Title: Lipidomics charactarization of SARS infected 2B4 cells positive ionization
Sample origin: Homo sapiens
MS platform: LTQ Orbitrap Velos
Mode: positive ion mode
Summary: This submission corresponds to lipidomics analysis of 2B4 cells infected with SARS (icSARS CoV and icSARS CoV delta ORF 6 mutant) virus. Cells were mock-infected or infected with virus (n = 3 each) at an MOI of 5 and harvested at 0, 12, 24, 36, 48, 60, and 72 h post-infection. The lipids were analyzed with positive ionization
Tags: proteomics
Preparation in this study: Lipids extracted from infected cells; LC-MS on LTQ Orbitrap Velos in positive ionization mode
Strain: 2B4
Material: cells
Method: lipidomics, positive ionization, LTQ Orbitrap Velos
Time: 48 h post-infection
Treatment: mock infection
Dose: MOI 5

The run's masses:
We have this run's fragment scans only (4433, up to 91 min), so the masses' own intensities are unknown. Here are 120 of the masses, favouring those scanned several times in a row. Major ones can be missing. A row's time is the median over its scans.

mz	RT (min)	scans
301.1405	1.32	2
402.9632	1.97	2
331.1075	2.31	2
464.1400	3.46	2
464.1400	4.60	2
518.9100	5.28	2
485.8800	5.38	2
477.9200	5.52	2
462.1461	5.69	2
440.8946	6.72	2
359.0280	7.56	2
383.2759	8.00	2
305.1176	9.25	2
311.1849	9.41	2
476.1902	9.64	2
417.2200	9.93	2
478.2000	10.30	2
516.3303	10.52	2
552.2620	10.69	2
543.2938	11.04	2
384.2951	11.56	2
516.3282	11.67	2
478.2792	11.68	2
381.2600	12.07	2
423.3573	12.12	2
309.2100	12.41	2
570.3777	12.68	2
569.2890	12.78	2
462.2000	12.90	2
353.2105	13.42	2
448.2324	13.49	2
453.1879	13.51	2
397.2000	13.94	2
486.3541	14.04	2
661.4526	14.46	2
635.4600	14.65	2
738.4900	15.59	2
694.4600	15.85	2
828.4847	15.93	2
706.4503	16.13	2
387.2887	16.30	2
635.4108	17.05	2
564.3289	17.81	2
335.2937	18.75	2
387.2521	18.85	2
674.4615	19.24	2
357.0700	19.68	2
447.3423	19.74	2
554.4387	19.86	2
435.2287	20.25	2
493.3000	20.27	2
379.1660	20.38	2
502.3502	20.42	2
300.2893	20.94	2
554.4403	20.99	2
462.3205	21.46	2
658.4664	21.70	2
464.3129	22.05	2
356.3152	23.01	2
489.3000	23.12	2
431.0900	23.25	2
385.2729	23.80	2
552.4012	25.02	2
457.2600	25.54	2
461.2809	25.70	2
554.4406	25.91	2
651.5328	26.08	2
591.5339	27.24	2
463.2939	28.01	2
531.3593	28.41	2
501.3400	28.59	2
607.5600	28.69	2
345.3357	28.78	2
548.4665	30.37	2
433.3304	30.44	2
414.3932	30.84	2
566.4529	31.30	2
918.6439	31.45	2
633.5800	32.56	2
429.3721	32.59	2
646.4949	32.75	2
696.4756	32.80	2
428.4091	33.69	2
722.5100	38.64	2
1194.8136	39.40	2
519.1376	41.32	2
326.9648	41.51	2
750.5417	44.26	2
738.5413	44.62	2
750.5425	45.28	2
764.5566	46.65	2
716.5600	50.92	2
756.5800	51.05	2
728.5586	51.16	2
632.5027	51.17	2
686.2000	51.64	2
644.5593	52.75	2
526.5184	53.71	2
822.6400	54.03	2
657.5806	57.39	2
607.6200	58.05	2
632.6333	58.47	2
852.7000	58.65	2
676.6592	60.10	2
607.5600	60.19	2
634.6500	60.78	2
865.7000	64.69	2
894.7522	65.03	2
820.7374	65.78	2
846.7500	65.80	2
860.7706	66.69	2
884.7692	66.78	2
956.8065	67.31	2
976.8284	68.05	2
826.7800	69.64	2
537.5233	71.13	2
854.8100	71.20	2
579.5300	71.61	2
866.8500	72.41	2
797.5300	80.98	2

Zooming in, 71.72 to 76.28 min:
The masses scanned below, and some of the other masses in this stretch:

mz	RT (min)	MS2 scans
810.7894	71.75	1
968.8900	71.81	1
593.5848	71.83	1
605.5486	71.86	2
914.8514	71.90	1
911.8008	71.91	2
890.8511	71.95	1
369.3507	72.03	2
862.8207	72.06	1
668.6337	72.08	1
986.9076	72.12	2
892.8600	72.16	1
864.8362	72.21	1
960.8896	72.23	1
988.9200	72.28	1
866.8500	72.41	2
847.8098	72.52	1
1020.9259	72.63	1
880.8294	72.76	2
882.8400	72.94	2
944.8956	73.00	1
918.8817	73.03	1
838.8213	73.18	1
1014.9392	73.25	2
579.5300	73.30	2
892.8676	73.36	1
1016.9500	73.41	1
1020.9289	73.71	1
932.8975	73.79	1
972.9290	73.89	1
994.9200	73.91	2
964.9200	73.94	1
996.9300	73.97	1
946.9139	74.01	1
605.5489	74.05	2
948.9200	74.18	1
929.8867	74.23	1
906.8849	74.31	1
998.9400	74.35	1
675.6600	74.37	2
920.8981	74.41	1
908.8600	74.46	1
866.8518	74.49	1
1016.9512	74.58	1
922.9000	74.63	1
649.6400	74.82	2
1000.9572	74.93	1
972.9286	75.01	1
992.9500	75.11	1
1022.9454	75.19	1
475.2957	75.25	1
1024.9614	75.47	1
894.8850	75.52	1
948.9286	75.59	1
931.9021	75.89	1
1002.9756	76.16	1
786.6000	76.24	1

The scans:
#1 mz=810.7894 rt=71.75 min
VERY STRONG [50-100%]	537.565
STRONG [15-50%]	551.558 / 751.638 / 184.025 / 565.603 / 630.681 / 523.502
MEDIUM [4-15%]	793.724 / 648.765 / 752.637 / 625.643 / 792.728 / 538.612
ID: Ion formula probably C51H104NO5+.

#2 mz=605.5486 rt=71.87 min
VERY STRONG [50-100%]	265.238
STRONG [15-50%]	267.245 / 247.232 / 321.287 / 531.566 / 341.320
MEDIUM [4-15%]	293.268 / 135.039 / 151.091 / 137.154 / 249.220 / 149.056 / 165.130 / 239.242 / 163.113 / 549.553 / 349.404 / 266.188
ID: Composition C39H73O4+; not identified further. This scan alone may not settle the call. Much of the strong signal is not assigned to this ion.

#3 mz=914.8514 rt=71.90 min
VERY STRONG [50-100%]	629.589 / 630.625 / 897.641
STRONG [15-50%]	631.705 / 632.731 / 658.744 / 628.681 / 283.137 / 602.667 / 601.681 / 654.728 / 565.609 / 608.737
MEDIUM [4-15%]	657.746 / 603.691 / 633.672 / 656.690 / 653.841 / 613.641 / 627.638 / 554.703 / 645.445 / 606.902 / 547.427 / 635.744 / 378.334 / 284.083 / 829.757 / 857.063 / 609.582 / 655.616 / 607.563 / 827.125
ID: Ion formula probably C59H112NO5+.

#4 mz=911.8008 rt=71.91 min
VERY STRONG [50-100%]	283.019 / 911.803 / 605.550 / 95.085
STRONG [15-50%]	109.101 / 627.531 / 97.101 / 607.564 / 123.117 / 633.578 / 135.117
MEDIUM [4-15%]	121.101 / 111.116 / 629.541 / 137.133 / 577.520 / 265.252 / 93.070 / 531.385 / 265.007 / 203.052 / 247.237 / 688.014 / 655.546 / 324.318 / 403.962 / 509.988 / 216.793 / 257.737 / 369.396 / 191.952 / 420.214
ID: Ion formula probably C54H107N2O8+. This spectrum alone may not be enough to confirm it. Confidence 0.51.
Peaks: 93.070 = C7H9+; 95.085 = C7H11+; 97.101 = C7H13+; 109.101 = C8H13+; 111.116 = C8H15+; 121.101 = C9H13+; 123.117 = C9H15+; 135.117 = C10H15+; 137.133 = C10H17+; 265.252 = C18H33O+; 577.520 = C37H69O4+; 605.550 = C39H73O4+; 607.564 = C39H75O4+; 627.531 = C36H71N2O6+; 633.578 = C36H77N2O6+; 911.803 = precursor

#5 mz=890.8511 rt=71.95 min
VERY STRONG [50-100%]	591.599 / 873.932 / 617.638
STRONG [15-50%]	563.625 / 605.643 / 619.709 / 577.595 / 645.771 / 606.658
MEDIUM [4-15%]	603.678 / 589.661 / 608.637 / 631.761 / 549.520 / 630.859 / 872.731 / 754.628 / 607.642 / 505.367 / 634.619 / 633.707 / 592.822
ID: Ion formula probably C57H112NO5+.

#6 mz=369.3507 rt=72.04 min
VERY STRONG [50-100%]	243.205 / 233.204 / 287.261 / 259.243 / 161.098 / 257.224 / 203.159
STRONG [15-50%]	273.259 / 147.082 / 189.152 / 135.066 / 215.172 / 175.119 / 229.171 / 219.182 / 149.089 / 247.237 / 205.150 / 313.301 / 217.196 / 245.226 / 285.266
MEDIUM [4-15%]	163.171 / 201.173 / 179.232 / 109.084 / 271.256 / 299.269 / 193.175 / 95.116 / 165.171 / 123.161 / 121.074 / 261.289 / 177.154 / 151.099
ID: Composition C27H45+; not identified further. This scan alone may not settle the call. Much of the strong signal is not assigned to this ion.

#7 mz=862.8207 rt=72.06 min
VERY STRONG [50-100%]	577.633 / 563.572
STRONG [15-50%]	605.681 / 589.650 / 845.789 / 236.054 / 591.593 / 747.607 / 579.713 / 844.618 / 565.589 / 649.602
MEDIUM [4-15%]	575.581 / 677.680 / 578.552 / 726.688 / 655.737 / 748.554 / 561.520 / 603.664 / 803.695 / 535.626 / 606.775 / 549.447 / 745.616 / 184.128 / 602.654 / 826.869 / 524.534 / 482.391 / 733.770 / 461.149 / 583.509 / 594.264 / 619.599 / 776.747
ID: Ion formula probably C55H108NO5+.

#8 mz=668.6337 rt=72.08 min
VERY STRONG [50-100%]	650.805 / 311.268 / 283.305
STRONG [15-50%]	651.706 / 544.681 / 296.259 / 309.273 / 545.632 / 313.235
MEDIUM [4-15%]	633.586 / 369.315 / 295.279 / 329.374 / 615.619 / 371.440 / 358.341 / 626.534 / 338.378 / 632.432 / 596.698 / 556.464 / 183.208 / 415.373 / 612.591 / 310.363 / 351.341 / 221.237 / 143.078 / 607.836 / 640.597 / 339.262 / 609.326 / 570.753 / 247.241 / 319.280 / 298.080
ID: Ion formula probably C45H82NO2+. This scan alone may not settle the call. Much of the strong signal is not assigned to this ion.

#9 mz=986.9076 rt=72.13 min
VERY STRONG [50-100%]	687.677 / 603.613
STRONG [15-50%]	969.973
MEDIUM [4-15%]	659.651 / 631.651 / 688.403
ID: Ion formula probably C63H120NO6+.

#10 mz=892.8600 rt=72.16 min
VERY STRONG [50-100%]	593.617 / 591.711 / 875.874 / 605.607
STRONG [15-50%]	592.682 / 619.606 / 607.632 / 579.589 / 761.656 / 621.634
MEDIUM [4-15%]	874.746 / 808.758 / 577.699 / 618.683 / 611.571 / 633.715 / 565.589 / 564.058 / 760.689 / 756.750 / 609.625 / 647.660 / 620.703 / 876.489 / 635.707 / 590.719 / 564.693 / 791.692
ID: Ion formula probably C57H112NO5+. What was isolated is the M+2 isotope of that ion.

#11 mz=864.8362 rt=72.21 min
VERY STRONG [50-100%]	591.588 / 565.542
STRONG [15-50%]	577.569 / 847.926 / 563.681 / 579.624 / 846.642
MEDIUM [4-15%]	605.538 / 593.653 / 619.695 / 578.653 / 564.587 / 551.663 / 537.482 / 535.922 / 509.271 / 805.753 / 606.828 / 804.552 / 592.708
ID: Ion formula probably C55H110NO5+. This scan alone may not settle the call.

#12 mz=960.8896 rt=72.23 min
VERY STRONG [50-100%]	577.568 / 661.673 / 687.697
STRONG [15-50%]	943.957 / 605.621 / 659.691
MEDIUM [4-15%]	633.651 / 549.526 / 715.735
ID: Ion formula probably C61H118NO6+. This scan alone may not settle the call.

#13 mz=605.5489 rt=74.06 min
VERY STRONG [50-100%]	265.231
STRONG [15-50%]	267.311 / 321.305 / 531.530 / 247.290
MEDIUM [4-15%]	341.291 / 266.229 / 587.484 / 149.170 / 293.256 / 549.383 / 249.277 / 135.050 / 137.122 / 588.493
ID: Ion formula probably C39H73O4+. This scan alone may not settle the call. Much of the strong signal is not assigned to this ion.

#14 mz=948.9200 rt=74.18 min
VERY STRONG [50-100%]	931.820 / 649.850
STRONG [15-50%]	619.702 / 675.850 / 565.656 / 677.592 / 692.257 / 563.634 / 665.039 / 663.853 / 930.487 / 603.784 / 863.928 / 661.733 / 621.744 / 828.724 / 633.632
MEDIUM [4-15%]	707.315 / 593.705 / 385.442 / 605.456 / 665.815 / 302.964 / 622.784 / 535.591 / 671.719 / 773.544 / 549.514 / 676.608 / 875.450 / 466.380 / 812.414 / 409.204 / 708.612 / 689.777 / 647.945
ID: Ion formula probably C61H120NO5+. What was isolated is the M+2 isotope of that ion.

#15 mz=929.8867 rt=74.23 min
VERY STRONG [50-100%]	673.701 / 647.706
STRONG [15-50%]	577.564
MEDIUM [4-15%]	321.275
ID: Ion formula probably C61H117O5+. This scan alone may not settle the call.

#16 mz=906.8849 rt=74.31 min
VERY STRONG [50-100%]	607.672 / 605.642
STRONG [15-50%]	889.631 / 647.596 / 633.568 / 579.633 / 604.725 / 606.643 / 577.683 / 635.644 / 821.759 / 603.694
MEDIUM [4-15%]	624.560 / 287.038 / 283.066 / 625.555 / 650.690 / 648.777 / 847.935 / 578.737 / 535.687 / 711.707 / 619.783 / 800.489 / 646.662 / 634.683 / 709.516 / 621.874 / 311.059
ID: Ion formula probably C58H116NO5+. This scan alone may not settle the call.

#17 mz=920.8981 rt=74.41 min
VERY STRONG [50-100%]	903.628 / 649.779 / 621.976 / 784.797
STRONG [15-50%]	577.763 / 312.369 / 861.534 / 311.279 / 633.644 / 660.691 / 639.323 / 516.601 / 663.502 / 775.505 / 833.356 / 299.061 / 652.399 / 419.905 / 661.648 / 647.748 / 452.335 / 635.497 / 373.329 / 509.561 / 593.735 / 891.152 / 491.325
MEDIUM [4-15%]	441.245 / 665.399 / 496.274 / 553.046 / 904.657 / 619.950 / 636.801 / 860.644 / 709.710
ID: Ion formula probably C59H118NO5+. This scan alone may not settle the call.

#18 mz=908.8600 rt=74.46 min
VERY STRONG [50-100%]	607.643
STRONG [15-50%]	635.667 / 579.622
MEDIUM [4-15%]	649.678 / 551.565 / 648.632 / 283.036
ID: Ion formula probably C57H114NO6+.

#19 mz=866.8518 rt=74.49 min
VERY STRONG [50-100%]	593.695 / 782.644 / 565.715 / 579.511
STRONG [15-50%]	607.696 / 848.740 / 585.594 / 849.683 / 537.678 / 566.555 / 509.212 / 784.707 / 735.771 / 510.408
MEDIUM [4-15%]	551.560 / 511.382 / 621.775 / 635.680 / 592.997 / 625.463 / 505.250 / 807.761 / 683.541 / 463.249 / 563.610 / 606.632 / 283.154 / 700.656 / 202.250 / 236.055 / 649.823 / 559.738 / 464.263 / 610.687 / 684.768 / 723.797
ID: Ion formula probably C55H112NO5+. This scan alone may not settle the call. Much of the strong signal is not assigned to this ion.

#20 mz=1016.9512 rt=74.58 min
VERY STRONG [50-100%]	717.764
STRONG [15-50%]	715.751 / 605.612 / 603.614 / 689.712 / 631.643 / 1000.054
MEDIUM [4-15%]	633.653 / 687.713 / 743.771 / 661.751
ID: Composition C65H126NO6+; not identified further. This scan alone may not settle the call.

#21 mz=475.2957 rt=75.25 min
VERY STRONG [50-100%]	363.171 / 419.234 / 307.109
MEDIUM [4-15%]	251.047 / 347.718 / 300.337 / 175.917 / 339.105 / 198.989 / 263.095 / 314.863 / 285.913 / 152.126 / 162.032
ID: Ion formula probably C28H44O4P+. This spectrum alone may not be enough to confirm it. Confidence 0.70.
Peaks: 251.047 = C12H12O4P+; 307.109 = C16H20O4P+ loss of C12H24; 363.171 = C20H28O4P+ loss of C8H16; 419.234 = C24H36O4P+ loss of C4H8
Structure candidates for C28H43O4P [M+H]+, most likely first: bis(2,4-ditert-butylphenyl) hydrogen phosphate, CC(C)(C)c1ccc(OP(=O)(O)Oc2ccc(C(C)(C)C)cc2C(C)(C)C)c(C(C)(C)C)c1, p=22%; bis(3,5-ditert-butyl-4-hydroxyphenyl)phosphinic acid, CC(C)(C)c1cc(P(=O)(O)c2cc(C(C)(C)C)c(O)c(C(C)(C)C)c2)cc(C(C)(C)C)c1O, p=4%; CC(C)(C)c1cc(-c2cc(C(C)(C)C)cc(C(C)(C)C)c2OP(O)O)c(O)c(C(C)(C)C)c1, p=3%; bis(3,5-ditert-butylphenyl) hydrogen phosphate, CC(C)(C)c1cc(OP(=O)(O)Oc2cc(C(C)(C)C)cc(C(C)(C)C)c2)cc(C(C)(C)C)c1, p=3%; none of these, p=68%

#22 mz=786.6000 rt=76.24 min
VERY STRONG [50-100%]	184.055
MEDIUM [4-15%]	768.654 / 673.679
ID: Ion formula probably C44H85NO8P+. Much of the strong signal is not assigned to this ion.

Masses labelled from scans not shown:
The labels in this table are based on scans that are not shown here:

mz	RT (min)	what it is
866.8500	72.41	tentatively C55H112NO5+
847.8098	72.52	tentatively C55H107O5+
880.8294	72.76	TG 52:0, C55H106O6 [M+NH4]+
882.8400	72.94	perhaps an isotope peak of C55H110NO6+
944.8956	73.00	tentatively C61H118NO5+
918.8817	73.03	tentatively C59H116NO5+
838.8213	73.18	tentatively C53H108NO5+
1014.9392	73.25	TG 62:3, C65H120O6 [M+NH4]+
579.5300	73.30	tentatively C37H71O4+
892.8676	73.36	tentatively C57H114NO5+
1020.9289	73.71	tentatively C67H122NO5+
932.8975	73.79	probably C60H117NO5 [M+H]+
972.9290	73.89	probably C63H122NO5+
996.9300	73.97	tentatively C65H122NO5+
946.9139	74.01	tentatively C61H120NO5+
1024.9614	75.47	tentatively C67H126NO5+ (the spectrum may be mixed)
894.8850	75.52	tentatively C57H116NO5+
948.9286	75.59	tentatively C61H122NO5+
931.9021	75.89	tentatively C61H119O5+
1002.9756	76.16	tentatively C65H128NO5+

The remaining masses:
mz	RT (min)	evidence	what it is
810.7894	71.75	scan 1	tentatively C51H104NO5+
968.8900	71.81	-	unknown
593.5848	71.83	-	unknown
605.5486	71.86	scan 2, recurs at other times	probably C39H73O4+ (the spectrum may be mixed) (perhaps background, or a peak's tail)
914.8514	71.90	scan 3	tentatively C59H112NO5+
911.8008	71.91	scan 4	tentatively C54H107N2O8+
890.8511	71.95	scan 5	tentatively C57H112NO5+
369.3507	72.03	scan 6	probably C27H45+ (the spectrum may be mixed)
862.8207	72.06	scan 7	tentatively C55H108NO5+
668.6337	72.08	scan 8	tentatively C45H82NO2+ (the spectrum may be mixed)
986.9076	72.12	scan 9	tentatively C63H120NO6+
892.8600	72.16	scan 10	perhaps an isotope peak of C57H112NO5+
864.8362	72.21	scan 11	tentatively C55H110NO5+
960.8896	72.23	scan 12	tentatively C61H118NO6+
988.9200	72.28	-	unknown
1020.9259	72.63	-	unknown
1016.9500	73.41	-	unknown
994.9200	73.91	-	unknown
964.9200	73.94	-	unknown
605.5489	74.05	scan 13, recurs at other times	tentatively C39H73O4+ (the spectrum may be mixed) (perhaps background, or a peak's tail)
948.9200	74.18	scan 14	perhaps an isotope peak of C61H120NO5+
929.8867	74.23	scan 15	tentatively C61H117O5+
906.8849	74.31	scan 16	tentatively C58H116NO5+
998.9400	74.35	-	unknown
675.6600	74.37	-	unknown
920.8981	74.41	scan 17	tentatively C59H118NO5+
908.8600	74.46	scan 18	tentatively C57H114NO6+
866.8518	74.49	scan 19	tentatively C55H112NO5+ (the spectrum may be mixed)
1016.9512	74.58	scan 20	probably C65H126NO6+
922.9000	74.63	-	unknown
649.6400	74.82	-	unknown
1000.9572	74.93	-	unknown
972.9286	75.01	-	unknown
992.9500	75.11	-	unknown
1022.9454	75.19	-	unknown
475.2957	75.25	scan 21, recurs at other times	tentatively C28H44O4P+ (perhaps background, or a peak's tail)
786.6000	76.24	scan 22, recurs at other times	tentatively C44H85NO8P+ (the spectrum may be mixed) (perhaps background, or a peak's tail)